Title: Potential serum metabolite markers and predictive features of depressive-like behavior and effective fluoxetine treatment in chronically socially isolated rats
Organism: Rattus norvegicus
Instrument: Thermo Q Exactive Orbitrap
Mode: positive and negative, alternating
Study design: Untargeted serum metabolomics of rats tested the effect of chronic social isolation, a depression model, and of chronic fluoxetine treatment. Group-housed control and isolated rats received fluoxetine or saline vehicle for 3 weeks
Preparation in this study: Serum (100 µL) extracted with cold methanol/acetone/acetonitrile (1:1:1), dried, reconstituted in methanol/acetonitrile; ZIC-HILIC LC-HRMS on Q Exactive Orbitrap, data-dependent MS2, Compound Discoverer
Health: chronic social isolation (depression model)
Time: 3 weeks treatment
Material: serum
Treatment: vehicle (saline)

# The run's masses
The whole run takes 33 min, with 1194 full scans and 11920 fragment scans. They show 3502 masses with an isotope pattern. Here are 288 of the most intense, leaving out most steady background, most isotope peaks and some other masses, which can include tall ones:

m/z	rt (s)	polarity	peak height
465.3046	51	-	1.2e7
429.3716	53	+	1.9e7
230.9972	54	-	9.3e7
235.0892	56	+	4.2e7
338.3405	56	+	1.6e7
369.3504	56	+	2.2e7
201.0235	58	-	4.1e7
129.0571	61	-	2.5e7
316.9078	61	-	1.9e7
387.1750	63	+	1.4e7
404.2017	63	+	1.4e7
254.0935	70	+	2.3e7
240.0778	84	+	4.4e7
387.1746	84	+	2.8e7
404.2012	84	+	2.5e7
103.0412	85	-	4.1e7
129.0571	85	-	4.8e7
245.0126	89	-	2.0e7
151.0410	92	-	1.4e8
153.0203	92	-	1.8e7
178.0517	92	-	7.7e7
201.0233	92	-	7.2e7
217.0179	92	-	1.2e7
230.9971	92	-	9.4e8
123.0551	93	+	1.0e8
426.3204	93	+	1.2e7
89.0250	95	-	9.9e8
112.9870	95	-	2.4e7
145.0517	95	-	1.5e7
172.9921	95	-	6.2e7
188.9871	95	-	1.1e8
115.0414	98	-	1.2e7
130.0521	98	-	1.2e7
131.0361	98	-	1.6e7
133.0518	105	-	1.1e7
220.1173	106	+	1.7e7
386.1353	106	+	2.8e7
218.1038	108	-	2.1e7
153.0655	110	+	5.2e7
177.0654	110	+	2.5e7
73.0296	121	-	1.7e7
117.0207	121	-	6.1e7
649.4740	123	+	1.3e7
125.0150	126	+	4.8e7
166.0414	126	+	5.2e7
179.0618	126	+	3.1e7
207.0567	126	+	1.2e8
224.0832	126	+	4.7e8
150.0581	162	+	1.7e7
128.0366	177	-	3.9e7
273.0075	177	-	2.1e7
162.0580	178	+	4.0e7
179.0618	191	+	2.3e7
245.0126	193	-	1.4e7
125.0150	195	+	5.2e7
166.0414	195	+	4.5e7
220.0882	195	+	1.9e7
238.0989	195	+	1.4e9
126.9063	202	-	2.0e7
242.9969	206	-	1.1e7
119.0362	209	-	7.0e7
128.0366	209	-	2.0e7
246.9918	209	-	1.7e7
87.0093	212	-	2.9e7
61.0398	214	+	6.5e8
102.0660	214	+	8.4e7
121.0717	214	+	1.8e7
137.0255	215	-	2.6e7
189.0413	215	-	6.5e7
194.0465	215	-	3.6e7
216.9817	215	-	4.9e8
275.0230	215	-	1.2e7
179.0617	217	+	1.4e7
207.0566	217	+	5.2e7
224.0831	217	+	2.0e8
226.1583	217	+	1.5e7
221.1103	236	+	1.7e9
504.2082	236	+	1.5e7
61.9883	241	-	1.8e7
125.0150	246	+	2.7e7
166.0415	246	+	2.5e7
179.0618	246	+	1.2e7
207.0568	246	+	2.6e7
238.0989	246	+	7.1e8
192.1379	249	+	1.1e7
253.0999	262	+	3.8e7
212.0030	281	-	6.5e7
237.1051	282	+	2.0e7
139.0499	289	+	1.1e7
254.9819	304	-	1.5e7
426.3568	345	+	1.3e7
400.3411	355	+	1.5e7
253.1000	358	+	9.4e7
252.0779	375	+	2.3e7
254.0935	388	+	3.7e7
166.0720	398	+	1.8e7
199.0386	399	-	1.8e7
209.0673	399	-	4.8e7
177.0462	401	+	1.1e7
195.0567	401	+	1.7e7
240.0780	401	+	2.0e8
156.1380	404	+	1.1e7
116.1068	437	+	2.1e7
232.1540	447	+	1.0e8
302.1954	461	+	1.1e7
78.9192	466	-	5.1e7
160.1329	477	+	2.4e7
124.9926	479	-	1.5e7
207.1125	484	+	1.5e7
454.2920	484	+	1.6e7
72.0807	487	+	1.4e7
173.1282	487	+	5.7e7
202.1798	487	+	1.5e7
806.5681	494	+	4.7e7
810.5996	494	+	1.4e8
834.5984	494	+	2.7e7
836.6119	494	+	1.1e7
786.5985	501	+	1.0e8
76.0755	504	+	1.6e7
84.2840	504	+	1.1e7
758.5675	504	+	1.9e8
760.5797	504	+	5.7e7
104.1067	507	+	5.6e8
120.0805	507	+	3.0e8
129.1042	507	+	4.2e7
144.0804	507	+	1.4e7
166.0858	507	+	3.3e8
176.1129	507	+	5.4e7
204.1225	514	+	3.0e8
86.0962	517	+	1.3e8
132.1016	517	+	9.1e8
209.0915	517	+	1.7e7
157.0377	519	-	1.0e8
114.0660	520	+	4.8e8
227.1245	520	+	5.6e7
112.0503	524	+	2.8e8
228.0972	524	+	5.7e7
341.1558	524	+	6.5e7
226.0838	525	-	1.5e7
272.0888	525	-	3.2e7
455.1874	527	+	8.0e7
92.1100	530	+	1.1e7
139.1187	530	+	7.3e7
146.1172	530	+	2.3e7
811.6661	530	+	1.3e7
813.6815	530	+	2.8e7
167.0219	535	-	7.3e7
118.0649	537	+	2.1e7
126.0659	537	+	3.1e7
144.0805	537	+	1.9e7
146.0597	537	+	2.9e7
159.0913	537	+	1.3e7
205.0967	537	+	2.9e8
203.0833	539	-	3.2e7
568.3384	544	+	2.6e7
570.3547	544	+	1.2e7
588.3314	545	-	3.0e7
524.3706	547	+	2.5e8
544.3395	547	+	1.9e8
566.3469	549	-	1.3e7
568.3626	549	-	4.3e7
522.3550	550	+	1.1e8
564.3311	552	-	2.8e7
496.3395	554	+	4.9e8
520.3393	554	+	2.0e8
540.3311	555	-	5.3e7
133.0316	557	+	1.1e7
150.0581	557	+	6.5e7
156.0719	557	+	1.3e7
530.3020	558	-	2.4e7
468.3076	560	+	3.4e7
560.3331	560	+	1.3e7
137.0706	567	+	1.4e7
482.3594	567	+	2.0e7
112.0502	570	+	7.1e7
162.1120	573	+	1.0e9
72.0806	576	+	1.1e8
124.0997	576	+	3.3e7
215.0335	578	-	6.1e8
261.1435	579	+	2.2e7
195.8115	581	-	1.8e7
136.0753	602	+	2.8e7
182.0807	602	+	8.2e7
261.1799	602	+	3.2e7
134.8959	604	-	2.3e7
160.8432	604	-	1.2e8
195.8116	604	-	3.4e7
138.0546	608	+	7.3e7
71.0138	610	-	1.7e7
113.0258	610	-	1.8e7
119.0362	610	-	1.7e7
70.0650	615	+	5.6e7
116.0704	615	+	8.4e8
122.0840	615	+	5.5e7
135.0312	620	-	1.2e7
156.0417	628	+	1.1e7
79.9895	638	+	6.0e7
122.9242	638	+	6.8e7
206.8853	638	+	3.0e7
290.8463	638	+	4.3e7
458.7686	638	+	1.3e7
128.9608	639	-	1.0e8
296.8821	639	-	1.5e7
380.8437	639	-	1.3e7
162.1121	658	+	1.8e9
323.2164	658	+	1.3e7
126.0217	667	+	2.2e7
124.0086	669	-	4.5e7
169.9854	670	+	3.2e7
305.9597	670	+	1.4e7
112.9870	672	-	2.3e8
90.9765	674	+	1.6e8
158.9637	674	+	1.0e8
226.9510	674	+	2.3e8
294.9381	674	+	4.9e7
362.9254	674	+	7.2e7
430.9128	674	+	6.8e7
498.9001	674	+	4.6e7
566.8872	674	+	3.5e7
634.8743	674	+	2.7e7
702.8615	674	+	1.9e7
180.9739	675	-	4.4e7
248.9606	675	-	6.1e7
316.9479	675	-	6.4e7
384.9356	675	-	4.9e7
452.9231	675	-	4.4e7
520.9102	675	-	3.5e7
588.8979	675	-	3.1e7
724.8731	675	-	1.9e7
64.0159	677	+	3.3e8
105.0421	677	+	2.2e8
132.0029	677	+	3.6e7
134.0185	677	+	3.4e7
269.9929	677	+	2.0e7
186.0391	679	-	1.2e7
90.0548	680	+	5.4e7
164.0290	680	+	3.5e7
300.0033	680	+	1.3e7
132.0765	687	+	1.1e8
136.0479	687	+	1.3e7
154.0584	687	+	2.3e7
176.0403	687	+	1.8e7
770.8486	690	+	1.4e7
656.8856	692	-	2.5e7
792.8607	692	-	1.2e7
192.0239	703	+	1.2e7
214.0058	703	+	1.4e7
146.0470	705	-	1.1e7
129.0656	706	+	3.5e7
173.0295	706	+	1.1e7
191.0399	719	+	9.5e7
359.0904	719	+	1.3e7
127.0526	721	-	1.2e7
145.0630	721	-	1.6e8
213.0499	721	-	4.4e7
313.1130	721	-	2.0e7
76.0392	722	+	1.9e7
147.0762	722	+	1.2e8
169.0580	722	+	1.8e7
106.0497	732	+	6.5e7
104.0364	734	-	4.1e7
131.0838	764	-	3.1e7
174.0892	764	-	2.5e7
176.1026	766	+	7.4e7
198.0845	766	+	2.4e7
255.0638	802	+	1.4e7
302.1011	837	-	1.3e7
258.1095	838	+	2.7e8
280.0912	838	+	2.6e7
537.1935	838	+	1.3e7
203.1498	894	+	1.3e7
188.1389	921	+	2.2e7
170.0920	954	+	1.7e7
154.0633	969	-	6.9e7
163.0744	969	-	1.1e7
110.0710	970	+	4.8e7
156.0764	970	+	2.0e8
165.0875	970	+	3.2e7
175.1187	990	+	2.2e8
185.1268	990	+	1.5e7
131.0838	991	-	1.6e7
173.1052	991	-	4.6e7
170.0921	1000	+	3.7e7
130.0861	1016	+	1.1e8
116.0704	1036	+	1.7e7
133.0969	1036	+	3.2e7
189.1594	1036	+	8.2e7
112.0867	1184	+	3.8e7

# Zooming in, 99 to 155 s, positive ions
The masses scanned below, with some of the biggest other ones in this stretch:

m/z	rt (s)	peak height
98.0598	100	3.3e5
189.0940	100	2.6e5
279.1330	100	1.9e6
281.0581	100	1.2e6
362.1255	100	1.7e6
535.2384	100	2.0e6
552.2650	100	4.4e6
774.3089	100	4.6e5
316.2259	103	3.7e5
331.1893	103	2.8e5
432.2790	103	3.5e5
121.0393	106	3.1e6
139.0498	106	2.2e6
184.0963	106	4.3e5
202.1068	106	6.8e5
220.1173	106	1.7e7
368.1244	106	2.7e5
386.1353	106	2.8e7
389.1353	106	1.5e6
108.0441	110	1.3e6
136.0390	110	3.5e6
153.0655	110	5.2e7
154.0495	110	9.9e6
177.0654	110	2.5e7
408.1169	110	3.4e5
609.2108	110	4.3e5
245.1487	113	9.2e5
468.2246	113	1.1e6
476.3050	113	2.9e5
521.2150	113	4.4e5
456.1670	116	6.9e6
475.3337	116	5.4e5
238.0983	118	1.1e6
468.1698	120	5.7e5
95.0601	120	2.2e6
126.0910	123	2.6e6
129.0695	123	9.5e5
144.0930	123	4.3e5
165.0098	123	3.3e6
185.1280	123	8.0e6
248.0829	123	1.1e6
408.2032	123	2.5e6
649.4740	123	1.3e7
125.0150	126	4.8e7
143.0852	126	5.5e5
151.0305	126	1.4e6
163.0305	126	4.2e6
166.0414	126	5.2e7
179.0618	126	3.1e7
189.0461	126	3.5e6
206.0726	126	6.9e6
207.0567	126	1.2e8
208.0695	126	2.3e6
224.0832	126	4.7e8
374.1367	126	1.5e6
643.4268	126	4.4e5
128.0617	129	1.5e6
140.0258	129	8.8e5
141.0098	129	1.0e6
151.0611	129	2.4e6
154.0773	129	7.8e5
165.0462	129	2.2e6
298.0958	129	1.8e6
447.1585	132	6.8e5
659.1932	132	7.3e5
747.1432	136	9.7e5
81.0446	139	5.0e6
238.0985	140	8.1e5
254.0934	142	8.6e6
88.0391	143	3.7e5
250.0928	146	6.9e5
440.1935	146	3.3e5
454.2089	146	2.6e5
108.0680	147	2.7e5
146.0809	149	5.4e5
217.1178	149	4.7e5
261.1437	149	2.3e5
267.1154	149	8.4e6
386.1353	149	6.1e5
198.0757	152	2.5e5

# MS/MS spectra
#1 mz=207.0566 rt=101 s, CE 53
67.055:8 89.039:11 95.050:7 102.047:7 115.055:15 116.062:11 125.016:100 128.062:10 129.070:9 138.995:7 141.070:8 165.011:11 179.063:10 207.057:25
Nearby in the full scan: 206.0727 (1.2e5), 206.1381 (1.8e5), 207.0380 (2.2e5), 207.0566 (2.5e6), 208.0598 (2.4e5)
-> The ion is C12H12ClO+. Confidence 0.99.
Candidates for C12H13ClO2 [M+H-H2O]+, with the chance of each: 2-(2-chlorophenyl)-2-hydroxycyclohexan-1-one, O=C1CCCCC1(O)c1ccccc1Cl, p=0.15 | not listed, p=0.85
Peaks: 67.055 C5H7+ (C7H5ClO lost) | 89.039 C7H5+ (C5H7ClO lost) | 95.050 C6H7O+ (C6H5Cl lost) | 115.055 C9H7+ (C3H5ClO lost) | 116.062 C9H8+• | 125.016 C7H6Cl+ (C5H6O lost) | 128.062 C10H8+• | 129.070 C10H9+ (C2H3ClO lost) | 138.995 C7H4ClO+ (C5H8 lost) | 141.070 C11H9+ (CH3ClO lost) | 165.011 C9H6ClO+ (C3H6 lost) | 179.063 C11H12Cl+ (CO lost) | 207.057 C12H12ClO+ precursor

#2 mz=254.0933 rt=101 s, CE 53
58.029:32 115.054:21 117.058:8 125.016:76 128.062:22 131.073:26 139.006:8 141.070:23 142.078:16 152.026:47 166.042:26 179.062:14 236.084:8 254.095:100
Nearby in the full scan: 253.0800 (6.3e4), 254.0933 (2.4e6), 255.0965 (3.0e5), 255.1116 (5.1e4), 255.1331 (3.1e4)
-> Ion C13H17ClNO2+, likely [M+H]+ of C13H16ClNO2; structure open. Confidence 0.94.
Candidates for C13H16ClNO2 [M+H]+, with the chance of each: Cyclohexanone, 2-(2-chlorophenyl)-6-hydroxy-2-(methylamino), CNC1(c2ccccc2Cl)CCCC(O)C1=O, p=0.12 | not listed, p=0.88
Peaks: 58.029 C2H4NO+ (C11H13ClO lost) | 115.054 C9H7+ (C4H10ClNO2 lost) | 117.058 C8H7N+• | 125.016 C7H6Cl+ (C6H11NO2 lost) | 128.062 C10H8+• | 131.073 C9H9N+• | 141.070 C11H9+ | 142.078 C11H10+• | 152.026 C8H7ClN+ (C5H10O2 lost) | 166.042 C9H9ClN+ (C4H8O2 lost) | 179.062 C11H12Cl+ (C2H5NO2 lost) | 236.084 C13H15ClNO+ (H2O lost) | 254.095 C13H17ClNO2+ precursor

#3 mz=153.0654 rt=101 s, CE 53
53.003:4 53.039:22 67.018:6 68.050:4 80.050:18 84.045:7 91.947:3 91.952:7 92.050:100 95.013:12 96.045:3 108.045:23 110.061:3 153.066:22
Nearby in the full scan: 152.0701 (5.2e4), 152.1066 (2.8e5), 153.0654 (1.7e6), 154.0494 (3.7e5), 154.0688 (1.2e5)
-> Level 3: C7H8N2O2 | [M+H]+ | Cn1ccc(=O)c(C(=N)O)c1 or isomer.
Peaks: 53.003 C3HO+ (C4H8N2O lost) | 53.039 C4H5+ (C3H4N2O2 lost) | 67.018 C4H3O+ (C3H6N2O lost) | 68.050 C4H6N+ (C3H3NO2 lost) | 80.050 C5H6N+ (C2H3NO2 lost) | 84.045 C4H6NO+ (C3H3NO lost) | 92.050 C6H6N+ (CH3NO2 lost) | 95.013 C5H3O2+ (C2H6N2 lost) | 108.045 C6H6NO+ (CH3NO lost) | 153.066 C7H9N2O2+ precursor

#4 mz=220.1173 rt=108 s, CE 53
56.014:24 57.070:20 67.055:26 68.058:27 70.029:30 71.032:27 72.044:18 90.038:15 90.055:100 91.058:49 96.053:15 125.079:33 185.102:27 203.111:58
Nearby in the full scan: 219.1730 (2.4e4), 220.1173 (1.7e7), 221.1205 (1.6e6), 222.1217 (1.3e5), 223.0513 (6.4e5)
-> [M+H]+ of C9H17NO5, probably pantothenic acid, CC(C)(CO)C(O)C(=O)NCCC(=O)O.

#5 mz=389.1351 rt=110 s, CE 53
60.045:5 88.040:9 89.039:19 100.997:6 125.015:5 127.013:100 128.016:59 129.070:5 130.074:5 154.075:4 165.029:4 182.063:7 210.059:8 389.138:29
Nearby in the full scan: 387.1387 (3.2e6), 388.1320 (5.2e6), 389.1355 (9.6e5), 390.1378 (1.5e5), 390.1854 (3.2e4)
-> No confident match or formula.

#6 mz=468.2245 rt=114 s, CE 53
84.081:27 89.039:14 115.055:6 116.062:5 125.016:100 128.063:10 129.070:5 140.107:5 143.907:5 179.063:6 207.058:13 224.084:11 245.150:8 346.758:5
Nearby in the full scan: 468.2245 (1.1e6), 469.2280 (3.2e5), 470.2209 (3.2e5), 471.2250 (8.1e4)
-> No annotation.

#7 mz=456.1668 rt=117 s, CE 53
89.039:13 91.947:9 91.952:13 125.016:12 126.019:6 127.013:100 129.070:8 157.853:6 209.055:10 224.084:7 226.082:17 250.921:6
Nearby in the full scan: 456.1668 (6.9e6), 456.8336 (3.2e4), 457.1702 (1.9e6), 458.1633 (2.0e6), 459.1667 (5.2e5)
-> Unknown.

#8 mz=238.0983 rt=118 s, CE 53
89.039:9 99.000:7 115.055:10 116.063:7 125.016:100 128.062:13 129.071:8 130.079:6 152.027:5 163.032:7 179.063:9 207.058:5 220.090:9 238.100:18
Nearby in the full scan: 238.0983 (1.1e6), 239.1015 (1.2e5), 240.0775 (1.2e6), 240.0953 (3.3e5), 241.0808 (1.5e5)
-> Tentative: Ketamine (C13H16ClNO, [M+H]+), CNC1(c2ccccc2Cl)CCCCC1=O, or a close isomer.
Peaks: 89.039 C7H5+ (C6H12ClNO lost) | 99.000 C5H4Cl+ (C8H13NO lost) | 115.055 C9H7+ (C4H10ClNO lost) | 125.016 C7H6Cl+ (C6H11NO lost) | 128.062 C10H8+• | 129.071 C10H9+ (C3H8ClNO lost) | 152.027 C8H7ClN+ (C5H10O lost) | 163.032 C10H8Cl+ (C3H9NO lost) | 238.100 C13H17ClNO+ precursor

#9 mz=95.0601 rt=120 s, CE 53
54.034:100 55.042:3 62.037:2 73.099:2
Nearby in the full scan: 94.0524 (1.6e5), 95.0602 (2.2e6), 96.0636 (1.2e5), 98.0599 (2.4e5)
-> The ion is C5H7N2+. Confidence 0.98.
Peaks: 54.034 C3H4N+ (C2H3N lost)

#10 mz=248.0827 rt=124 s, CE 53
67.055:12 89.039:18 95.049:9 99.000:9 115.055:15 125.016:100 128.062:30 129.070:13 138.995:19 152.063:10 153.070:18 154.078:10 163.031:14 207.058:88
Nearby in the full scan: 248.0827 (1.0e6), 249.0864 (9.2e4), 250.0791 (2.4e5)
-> The ion is C14H15ClNO+. Another ion of the same compound would help confirm this. Confidence 0.93.
Peaks: 67.055 C5H7+ (C9H8ClNO lost) | 89.039 C7H5+ (C7H10ClNO lost) | 95.049 C6H7O+ (C8H8ClN lost) | 99.000 C5H4Cl+ (C9H11NO lost) | 115.055 C9H7+ (C5H8ClNO lost) | 125.016 C7H6Cl+ (C7H9NO lost) | 128.062 C10H8+• | 129.070 C10H9+ (C4H6ClNO lost) | 138.995 C7H4ClO+ (C7H11N lost) | 153.070 C12H9+ (C2H6ClNO lost) | 163.031 C10H8Cl+ (C4H7NO lost) | 207.058 C12H12ClO+ (C2H3N lost)

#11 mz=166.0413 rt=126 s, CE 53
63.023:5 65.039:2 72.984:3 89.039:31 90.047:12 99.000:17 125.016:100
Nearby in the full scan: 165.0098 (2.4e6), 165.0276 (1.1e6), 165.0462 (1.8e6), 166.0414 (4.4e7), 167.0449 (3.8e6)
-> The ion is C9H9ClN+. Possibly formed in the source. Confidence 0.99.
Peaks: 63.023 C5H3+ (C4H6ClN lost) | 89.039 C7H5+ (C2H4ClN lost) | 90.047 C7H6+• | 99.000 C5H4Cl+ (C4H5N lost) | 125.016 C7H6Cl+ (C2H3N lost)

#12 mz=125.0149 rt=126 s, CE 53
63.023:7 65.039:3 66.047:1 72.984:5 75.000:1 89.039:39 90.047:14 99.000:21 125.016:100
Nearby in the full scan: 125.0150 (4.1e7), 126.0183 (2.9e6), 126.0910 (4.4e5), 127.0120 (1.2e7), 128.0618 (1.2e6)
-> This mass peaks at the same time as that of scan 1, whose fragments include this mass, so it may be a piece broken off in the ion source. Going by this scan only: The ion is C7H6Cl+. Confidence 0.99.
Peaks: 63.023 C5H3+ (C2H3Cl lost) | 65.039 C5H5+ (C2HCl lost) | 72.984 C3H2Cl+ (C4H4 lost) | 89.039 C7H5+ (HCl lost) | 90.047 C7H6+• | 99.000 C5H4Cl+ (C2H2 lost) | 125.016 C7H6Cl+ precursor

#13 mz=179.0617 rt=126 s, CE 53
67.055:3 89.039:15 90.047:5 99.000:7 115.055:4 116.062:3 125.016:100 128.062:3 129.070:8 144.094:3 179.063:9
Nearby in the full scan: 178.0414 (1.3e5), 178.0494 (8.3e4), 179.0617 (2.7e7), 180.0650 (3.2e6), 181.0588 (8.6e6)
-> The ion is C11H12Cl+. Possibly formed in the source. Confidence 0.99.
Peaks: 89.039 C7H5+ (C4H7Cl lost) | 99.000 C5H4Cl+ (C6H8 lost) | 125.016 C7H6Cl+ (C4H6 lost) | 129.070 C10H9+ (CH3Cl lost) | 179.063 C11H12Cl+ precursor

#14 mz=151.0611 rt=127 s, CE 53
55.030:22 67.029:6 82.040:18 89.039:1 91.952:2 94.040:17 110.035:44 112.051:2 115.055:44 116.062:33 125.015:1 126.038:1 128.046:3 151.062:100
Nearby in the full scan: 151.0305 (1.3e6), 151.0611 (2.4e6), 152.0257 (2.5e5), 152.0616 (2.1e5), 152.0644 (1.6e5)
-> The ion is C6H7N4O+. Confidence 1.00.
Peaks: 55.030 C2H3N2+ (C4H4N2O lost) | 67.029 C3H3N2+ (C3H4N2O lost) | 82.040 C3H4N3+ (C3H3NO lost) | 94.040 C4H4N3+ (C2H3NO lost) | 110.035 C4H4N3O+ (C2H3N lost) | 151.062 C6H7N4O+ precursor

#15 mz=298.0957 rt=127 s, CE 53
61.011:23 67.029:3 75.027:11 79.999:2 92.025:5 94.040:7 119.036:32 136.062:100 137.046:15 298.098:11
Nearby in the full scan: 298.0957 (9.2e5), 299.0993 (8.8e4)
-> [M+H]+, C11H15N5O3S, CSCC1OC(n2cnc3c(N)ncnc32)C(O)C1O, 5'-methylthioadenosine [level 2].
Peaks: 61.011 C2H5S+ | 67.029 C3H3N2+ | 75.027 C3H7S+ | 92.025 C4H2N3+ | 94.040 C4H4N3+ | 119.036 C5H3N4+ (C6H13NO3S lost) | 136.062 C5H6N5+ protonated adenine | 137.046 C5H5N4O+ (C6H11NO2S lost) | 298.098 C11H16N5O3S+ precursor

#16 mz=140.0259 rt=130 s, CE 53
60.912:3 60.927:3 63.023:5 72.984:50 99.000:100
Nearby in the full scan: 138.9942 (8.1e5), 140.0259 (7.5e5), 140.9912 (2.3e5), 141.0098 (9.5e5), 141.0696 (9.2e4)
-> Tentative composition C7H7ClN+. Confidence 0.64.
Peaks: 63.023 C5H3+ (C2H4ClN lost) | 72.984 C3H2Cl+ (C4H5N lost) | 99.000 C5H4Cl+ (C2H3N lost)

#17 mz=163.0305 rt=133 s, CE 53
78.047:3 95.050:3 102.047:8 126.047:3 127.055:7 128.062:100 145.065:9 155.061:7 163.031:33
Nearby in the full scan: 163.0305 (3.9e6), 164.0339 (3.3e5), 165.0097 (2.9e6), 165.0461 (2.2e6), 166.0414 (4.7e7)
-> Ion C10H8Cl+, likely [M+H]+ of C10H7Cl; structure open. Confidence 0.98.
Peaks: 127.055 C10H7+ (HCl lost) | 128.062 C10H8+• | 163.031 C10H8Cl+ precursor

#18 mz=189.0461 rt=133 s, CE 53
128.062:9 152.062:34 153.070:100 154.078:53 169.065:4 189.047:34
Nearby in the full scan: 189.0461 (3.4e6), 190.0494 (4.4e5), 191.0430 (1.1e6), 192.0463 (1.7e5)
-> The ion is C12H10Cl+. Confidence 0.99.
Peaks: 153.070 C12H9+ (HCl lost) | 154.078 C12H10+• | 189.047 C12H10Cl+ precursor

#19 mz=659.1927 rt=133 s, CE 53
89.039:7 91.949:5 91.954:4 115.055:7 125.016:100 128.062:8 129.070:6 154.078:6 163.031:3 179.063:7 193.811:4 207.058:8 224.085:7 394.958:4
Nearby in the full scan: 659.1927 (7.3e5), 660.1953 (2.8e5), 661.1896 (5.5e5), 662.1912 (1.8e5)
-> Unknown.

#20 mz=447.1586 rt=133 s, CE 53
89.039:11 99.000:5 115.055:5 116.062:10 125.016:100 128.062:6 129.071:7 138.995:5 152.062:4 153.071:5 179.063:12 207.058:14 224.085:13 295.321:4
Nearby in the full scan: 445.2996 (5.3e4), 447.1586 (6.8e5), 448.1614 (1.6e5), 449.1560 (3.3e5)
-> The ion is C24H29Cl2N2O2+. Confidence 0.96.
Peaks: 89.039 C7H5+ | 99.000 C5H4Cl+ | 115.055 C9H7+ | 125.016 C7H6Cl+ | 129.071 C10H9+ | 138.995 C7H4ClO+ | 153.071 C12H9+ | 179.063 C11H12Cl+ | 207.058 C12H12ClO+ | 224.085 C12H15ClNO+

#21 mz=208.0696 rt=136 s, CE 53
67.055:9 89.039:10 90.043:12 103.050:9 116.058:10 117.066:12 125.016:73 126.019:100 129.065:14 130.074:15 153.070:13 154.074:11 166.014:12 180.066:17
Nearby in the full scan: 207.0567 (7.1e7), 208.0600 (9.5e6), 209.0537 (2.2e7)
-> Unassigned. The spectrum may be mixed.

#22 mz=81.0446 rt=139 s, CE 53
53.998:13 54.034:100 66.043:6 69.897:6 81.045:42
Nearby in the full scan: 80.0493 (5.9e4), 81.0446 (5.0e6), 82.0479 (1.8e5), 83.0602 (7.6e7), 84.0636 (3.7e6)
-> Ion C4H5N2+, likely [M+H]+ of C4H4N2; structure open. Confidence 0.90.
Peaks: 54.034 C3H4N+ (HCN lost) | 81.045 C4H5N2+ precursor

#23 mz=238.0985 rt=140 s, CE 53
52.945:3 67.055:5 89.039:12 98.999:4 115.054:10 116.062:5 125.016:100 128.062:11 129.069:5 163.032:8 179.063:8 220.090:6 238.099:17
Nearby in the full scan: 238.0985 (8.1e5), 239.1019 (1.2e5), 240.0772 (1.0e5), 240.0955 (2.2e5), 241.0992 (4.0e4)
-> Level 3: C13H16ClNO | [M+H]+ | Ketamine or isomer | CNC1(c2ccccc2Cl)CCCCC1=O.
Peaks: 67.055 C5H7+ (C8H10ClNO lost) | 89.039 C7H5+ (C6H12ClNO lost) | 98.999 C5H4Cl+ (C8H13NO lost) | 115.054 C9H7+ (C4H10ClNO lost) | 125.016 C7H6Cl+ (C6H11NO lost) | 128.062 C10H8+• | 129.069 C10H9+ (C3H8ClNO lost) | 163.032 C10H8Cl+ (C3H9NO lost) | 238.099 C13H17ClNO+ precursor

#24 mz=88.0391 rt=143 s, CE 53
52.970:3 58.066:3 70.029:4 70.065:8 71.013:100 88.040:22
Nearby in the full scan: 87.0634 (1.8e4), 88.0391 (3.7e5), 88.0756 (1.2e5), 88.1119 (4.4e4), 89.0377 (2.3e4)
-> The ion is C3H6NO2+. Confidence 1.00.
Peaks: 70.029 C3H4NO+ (H2O lost) | 71.013 C3H3O2+ (NH3 lost) | 88.040 C3H6NO2+ precursor

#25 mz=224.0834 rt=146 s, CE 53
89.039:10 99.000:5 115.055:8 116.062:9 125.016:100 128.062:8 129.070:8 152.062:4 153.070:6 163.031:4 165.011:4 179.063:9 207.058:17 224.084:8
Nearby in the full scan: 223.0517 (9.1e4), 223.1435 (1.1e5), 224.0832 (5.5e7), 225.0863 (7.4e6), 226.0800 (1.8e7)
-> Level 3: C12H14ClNO | [M+H]+ | Norketamine or isomer | NC1(c2ccccc2Cl)CCCCC1=O.
Peaks: 115.055 C9H7+ (C3H8ClNO lost) | 125.016 C7H6Cl+ (C5H9NO lost) | 129.070 C10H9+ (C2H6ClNO lost) | 163.031 C10H8Cl+ (C2H7NO lost) | 165.011 C9H6ClO+ (C3H9N lost) | 179.063 C11H12Cl+ (CH3NO lost) | 207.058 C12H12ClO+ (NH3 lost) | 224.084 C12H15ClNO+ precursor

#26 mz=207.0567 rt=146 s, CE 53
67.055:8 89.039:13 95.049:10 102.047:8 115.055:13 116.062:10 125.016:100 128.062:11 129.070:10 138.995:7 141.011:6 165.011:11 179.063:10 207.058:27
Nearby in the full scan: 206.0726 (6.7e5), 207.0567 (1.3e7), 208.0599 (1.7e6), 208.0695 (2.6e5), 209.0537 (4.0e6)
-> Comes out with scan 25, and together they fit one molecule, C12H14ClNO, as [M+H]+ there and [M+H-NH3]+ here. The ion is then C12H12ClO+.
Candidates for C12H13ClO2 [M+H-H2O]+, with the chance of each: 2-(2-chlorophenyl)-2-hydroxycyclohexan-1-one, O=C1CCCCC1(O)c1ccccc1Cl, p=0.15 | not listed, p=0.85
Peaks: 67.055 C5H7+ (C7H5ClO lost) | 89.039 C7H5+ (C5H7ClO lost) | 95.049 C6H7O+ (C6H5Cl lost) | 115.055 C9H7+ (C3H5ClO lost) | 125.016 C7H6Cl+ (C5H6O lost) | 128.062 C10H8+• | 129.070 C10H9+ (C2H3ClO lost) | 138.995 C7H4ClO+ (C5H8 lost) | 141.011 C7H6ClO+ (C5H6 lost) | 165.011 C9H6ClO+ (C3H6 lost) | 179.063 C11H12Cl+ (CO lost) | 207.058 C12H12ClO+ precursor

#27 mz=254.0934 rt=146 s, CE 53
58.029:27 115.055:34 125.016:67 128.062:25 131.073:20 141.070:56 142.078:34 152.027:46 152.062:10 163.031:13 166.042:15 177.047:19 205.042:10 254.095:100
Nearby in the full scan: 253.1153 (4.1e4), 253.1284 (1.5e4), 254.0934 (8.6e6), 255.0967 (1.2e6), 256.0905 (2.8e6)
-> Ion C13H17ClNO2+, likely [M+H]+ of C13H16ClNO2; structure open. Confidence 0.75.
Candidates for C13H16ClNO2 [M+H]+, with the chance of each: 4-Hydroxyketamine, CNC1(c2ccccc2Cl)CC(O)CCC1=O, p=0.12 | Cyclohexanone, 2-(2-chlorophenyl)-6-hydroxy-2-(methylamino), CNC1(c2ccccc2Cl)CCCC(O)C1=O, p=0.12 | CNC1(c2ccccc2Cl)CCC(O)CC1=O, p=0.09 | not listed, p=0.67
Peaks: 58.029 C2H4NO+ (C11H13ClO lost) | 115.055 C9H7+ (C4H10ClNO2 lost) | 125.016 C7H6Cl+ (C6H11NO2 lost) | 128.062 C10H8+• | 131.073 C9H9N+• | 141.070 C11H9+ | 142.078 C11H10+• | 152.027 C8H7ClN+ (C5H10O2 lost) | 152.062 C12H8+• | 163.031 C10H8Cl+ (C3H9NO2 lost) | 166.042 C9H9ClN+ (C4H8O2 lost) | 177.047 C11H10Cl+ (C2H7NO2 lost) | 205.042 C12H10ClO+ | 254.095 C13H17ClNO2+ precursor

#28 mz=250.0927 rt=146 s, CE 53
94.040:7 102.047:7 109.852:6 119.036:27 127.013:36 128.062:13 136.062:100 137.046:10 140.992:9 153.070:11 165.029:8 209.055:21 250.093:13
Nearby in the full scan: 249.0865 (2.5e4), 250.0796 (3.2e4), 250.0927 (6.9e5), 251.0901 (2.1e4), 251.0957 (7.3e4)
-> Ion C10H12N5O3+, likely [M+H]+ of C10H11N5O3; structure open. Confidence 0.94.
Candidates for C10H11N5O3 [M+H]+, with the chance of each: Nc1ncnc2c1ncn2C1C=C(O)C(CO)O1 (in silico), p=0.13 | Nc1ncnc2c1ncn2C1OC(CO)C=C1O, p=0.11 | Nc1ncnc2c1ncn2C1OC(CO)C2OC21, p=0.07 | not listed, p=0.69
Peaks: 94.040 C4H4N3+ (C6H8N2O3 lost) | 119.036 C5H3N4+ (C5H9NO3 lost) | 136.062 C5H6N5+ (C5H6O3 lost) | 137.046 C5H5N4O+ (C5H7NO2 lost) | 209.055 C7H7N5O3+• | 250.093 C10H12N5O3+ precursor

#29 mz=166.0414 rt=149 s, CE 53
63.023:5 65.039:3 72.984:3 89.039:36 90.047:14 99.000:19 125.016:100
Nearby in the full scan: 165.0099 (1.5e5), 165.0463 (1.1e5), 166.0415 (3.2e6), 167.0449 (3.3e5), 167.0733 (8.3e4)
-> The ion is C9H9ClN+. Possibly formed in the source. Confidence 0.99.
Peaks: 63.023 C5H3+ (C4H6ClN lost) | 89.039 C7H5+ (C2H4ClN lost) | 90.047 C7H6+• | 99.000 C5H4Cl+ (C4H5N lost) | 125.016 C7H6Cl+ (C2H3N lost)

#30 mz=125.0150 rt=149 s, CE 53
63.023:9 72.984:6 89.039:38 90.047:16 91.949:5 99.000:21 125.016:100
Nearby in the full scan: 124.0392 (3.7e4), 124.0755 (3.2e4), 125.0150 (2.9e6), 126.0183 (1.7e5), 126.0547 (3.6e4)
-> Comes out with scan 25, which has this ion among its fragments, so it may be a piece broken off in the ion source. From this scan alone: The ion is C7H6Cl+. Confidence 0.99.
Peaks: 63.023 C5H3+ (C2H3Cl lost) | 72.984 C3H2Cl+ (C4H4 lost) | 89.039 C7H5+ (HCl lost) | 90.047 C7H6+• | 99.000 C5H4Cl+ (C2H2 lost) | 125.016 C7H6Cl+ precursor

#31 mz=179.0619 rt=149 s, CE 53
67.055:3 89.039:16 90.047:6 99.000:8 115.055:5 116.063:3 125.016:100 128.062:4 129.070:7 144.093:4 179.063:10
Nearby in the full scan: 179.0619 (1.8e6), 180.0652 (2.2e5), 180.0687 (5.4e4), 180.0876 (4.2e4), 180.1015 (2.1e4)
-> The ion is C11H12Cl+. Possibly formed in the source. Confidence 0.99.
Peaks: 89.039 C7H5+ (C4H7Cl lost) | 99.000 C5H4Cl+ (C6H8 lost) | 115.055 C9H7+ (C2H5Cl lost) | 125.016 C7H6Cl+ (C4H6 lost) | 129.070 C10H9+ (CH3Cl lost) | 179.063 C11H12Cl+ precursor

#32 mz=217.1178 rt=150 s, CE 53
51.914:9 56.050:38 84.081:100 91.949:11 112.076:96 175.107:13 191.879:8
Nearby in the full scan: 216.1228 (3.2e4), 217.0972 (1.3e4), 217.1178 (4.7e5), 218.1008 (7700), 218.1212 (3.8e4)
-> Ion C9H17N2O4+, likely [M+H]+ of C9H16N2O4; structure open. Confidence 0.98.
Candidates for C9H16N2O4 [M+H]+, with the chance of each: 2-acetamido-6-formamidohexanoic acid, CC(=O)NC(CCCCNC=O)C(=O)O (in silico), p=0.15 | 2,5-Bis(acetylamino)pentanoic acid, CC(=O)NCCCC(NC(C)=O)C(=O)O, p=0.03 | 6-acetamido-2-formamidohexanoic acid, CC(=O)NCCCCC(NC=O)C(=O)O, p=0.03 | not listed, p=0.79
Peaks: 56.050 C3H6N+ (C6H11NO4 lost) | 84.081 C5H10N+ (C4H7NO4 lost) | 112.076 C6H10NO+ (C3H7NO3 lost) | 175.107 C7H15N2O3+ (C2H2O lost)

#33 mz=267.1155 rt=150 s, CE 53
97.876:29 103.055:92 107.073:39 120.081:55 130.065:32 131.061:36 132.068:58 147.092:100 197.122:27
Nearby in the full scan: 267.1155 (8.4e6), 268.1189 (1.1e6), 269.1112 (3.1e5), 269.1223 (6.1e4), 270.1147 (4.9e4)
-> Formula only (level 4): C13H18N2O2S, [M+H]+.
Peaks: 103.055 C8H7+ (C5H12N2O2S lost) | 107.073 C7H9N+• | 120.081 C8H10N+ (C5H9NO2S lost) | 130.065 C9H8N+ (C4H11NO2S lost) | 131.061 C8H7N2+ (C5H12O2S lost) | 132.068 C8H8N2+• | 147.092 C9H11N2+ (C4H8O2S lost)

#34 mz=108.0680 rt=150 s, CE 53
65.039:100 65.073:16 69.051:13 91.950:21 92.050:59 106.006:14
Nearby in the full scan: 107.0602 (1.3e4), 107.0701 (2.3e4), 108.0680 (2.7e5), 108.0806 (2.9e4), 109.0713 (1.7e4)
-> Not annotated.

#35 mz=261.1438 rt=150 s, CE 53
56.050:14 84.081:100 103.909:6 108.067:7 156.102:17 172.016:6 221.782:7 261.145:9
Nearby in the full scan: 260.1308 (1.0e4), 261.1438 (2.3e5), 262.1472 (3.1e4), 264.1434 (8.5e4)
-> The ion is C11H21N2O5+. Confidence 0.99.
Candidates for C11H20N2O5 [M+H]+, with the chance of each: CC(=O)NC(CCCCNC(C)C(=O)O)C(=O)O, p=0.12 | not listed, p=0.88
Peaks: 56.050 C3H6N+ | 84.081 C5H10N+ (C6H11NO5 lost) | 156.102 C8H14NO2+ (C3H7NO3 lost) | 261.145 C11H21N2O5+ precursor

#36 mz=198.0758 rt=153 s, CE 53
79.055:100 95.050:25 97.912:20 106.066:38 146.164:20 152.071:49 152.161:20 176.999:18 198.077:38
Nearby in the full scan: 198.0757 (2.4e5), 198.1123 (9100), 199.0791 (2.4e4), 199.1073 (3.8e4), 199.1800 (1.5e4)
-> Ion C9H12NO4+, likely [M+H]+ of C9H11NO4; structure open. Confidence 0.75.
Candidates for C9H11NO4 [M+H]+, with the chance of each: dopa, NC(Cc1ccc(O)c(O)c1)C(=O)O, p=0.07 | 2-(4-hydroxy-3,5-dimethyl-6-oxo-1H-pyridin-2-yl)acetic acid, Cc1c(O)nc(CC(=O)O)c(C)c1O, p=0.05 | CC=C1C=C(C(=O)O)NC(C(=O)O)C1 (in silico), p=0.04 | not listed, p=0.84
Peaks: 79.055 C6H7+ (C3H5NO4 lost) | 95.050 C6H7O+ (C3H5NO3 lost) | 106.066 C7H8N+ (C2H4O4 lost) | 152.071 C8H10NO2+ (CH2O2 lost) | 198.077 C9H12NO4+ precursor

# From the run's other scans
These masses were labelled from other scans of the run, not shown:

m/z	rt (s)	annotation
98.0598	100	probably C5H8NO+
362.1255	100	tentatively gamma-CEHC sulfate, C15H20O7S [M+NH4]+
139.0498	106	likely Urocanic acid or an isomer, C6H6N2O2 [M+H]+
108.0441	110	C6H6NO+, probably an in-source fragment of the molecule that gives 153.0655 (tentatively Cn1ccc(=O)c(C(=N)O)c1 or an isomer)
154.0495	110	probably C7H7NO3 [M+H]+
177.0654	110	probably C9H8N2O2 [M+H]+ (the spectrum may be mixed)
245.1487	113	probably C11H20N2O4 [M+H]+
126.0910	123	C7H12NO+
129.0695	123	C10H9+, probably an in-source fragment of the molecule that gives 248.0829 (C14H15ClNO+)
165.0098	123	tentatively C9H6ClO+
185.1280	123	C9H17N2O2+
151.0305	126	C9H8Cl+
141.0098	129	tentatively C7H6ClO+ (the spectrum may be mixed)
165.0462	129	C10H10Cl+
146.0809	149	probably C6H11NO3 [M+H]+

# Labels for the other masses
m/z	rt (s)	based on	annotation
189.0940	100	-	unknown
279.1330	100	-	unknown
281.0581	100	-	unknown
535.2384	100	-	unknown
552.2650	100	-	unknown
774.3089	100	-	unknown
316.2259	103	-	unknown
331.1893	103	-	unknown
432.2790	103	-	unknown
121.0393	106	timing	probably [M+H-H2O]+ of the molecule that gives 139.0498 (likely Urocanic acid or an isomer)
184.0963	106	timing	probably [M+H-2H2O]+ of the molecule that gives 220.1173 (likely pantothenic acid)
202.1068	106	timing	probably [M+H-H2O]+ of the molecule that gives 220.1173 (likely pantothenic acid)
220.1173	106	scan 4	likely pantothenic acid, C9H17NO5 [M+H]+
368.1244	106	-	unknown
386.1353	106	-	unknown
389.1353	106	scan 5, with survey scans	probably an isotope peak of 386.1353
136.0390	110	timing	probably [M+H-H2O]+ of the molecule that gives 154.0495 (C7H7NO3)
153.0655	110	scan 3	tentatively Cn1ccc(=O)c(C(=N)O)c1 or an isomer, C7H8N2O2 [M+H]+
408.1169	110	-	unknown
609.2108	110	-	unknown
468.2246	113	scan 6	unknown
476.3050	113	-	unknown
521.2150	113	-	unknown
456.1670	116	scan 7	unknown
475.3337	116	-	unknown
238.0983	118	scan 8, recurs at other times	tentatively Ketamine or an isomer, C13H16ClNO [M+H]+ (perhaps background, or a peak's tail)
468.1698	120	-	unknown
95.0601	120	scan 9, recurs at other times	C5H7N2+ (perhaps background, or a peak's tail)
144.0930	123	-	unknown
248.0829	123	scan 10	probably C14H15ClNO+
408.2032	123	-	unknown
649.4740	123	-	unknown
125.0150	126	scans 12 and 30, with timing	C7H6Cl+, probably an in-source fragment of the molecule that gives 224.0832 (tentatively Norketamine or an isomer)
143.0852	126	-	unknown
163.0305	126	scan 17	probably C10H7Cl [M+H]+
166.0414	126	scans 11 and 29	C9H9ClN+
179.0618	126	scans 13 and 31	C11H12Cl+
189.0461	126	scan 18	C12H10Cl+
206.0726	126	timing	probably [M+H-H2O]+ of the molecule that gives 224.0832 (tentatively Norketamine or an isomer)
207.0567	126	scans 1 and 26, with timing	probably [M+H-NH3]+ of the molecule that gives 224.0832 (tentatively Norketamine or an isomer)
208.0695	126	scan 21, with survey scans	probably an isotope peak of 206.0726
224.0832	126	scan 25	tentatively Norketamine or an isomer, C12H14ClNO [M+H]+
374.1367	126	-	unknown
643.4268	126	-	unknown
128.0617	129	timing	probably an in-source fragment of the molecule that gives 163.0305 (C10H7Cl)
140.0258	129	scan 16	tentatively C7H7ClN+
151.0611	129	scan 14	C6H7N4O+
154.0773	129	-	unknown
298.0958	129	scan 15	putatively 5'-methylthioadenosine, C11H15N5O3S [M+H]+
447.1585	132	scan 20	C24H29Cl2N2O2+
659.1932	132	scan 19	unknown
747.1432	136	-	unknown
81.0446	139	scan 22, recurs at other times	probably C4H4N2 [M+H]+ (perhaps background, or a peak's tail)
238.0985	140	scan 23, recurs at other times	tentatively Ketamine or an isomer, C13H16ClNO [M+H]+ (perhaps background, or a peak's tail)
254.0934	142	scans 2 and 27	probably C13H16ClNO2 [M+H]+
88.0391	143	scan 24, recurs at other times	C3H6NO2+ (perhaps background, or a peak's tail)
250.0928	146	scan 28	probably C10H11N5O3 [M+H]+
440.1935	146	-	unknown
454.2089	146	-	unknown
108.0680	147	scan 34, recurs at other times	unknown (perhaps background, or a peak's tail)
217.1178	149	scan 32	probably C9H16N2O4 [M+H]+
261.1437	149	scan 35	C11H21N2O5+
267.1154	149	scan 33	probably C13H18N2O2S [M+H]+
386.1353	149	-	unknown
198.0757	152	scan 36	probably C9H11NO4 [M+H]+

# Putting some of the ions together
- At 106 s, 3 masses probably come from one molecule, likely pantothenic acid (C9H17NO5): 220.1173 [M+H]+, 202.1068 [M+H-H2O]+ and 184.0963 [M+H-2H2O]+.
- At 106 s, 2 masses probably come from one molecule, likely Urocanic acid or an isomer (C6H6N2O2): 139.0498 [M+H]+ and 121.0393 [M+H-H2O]+.
- At 110 s, 2 masses probably come from one molecule, tentatively Cn1ccc(=O)c(C(=N)O)c1 or an isomer (C7H8N2O2): 153.0655 [M+H]+ and 108.0441 fragment.
- At 110 s, 2 masses probably come from one molecule, C7H7NO3: 154.0495 [M+H]+ and 136.0390 [M+H-H2O]+.
- At 126 s, 4 masses probably come from one molecule, tentatively Norketamine or an isomer (C12H14ClNO): 224.0832 [M+H]+, 206.0726 [M+H-H2O]+, 207.0567 [M+H-NH3]+ and 125.0150 fragment.
- At 126 s, 2 masses probably come from one molecule, C10H7Cl: 163.0305 [M+H]+ and 128.0617 fragment.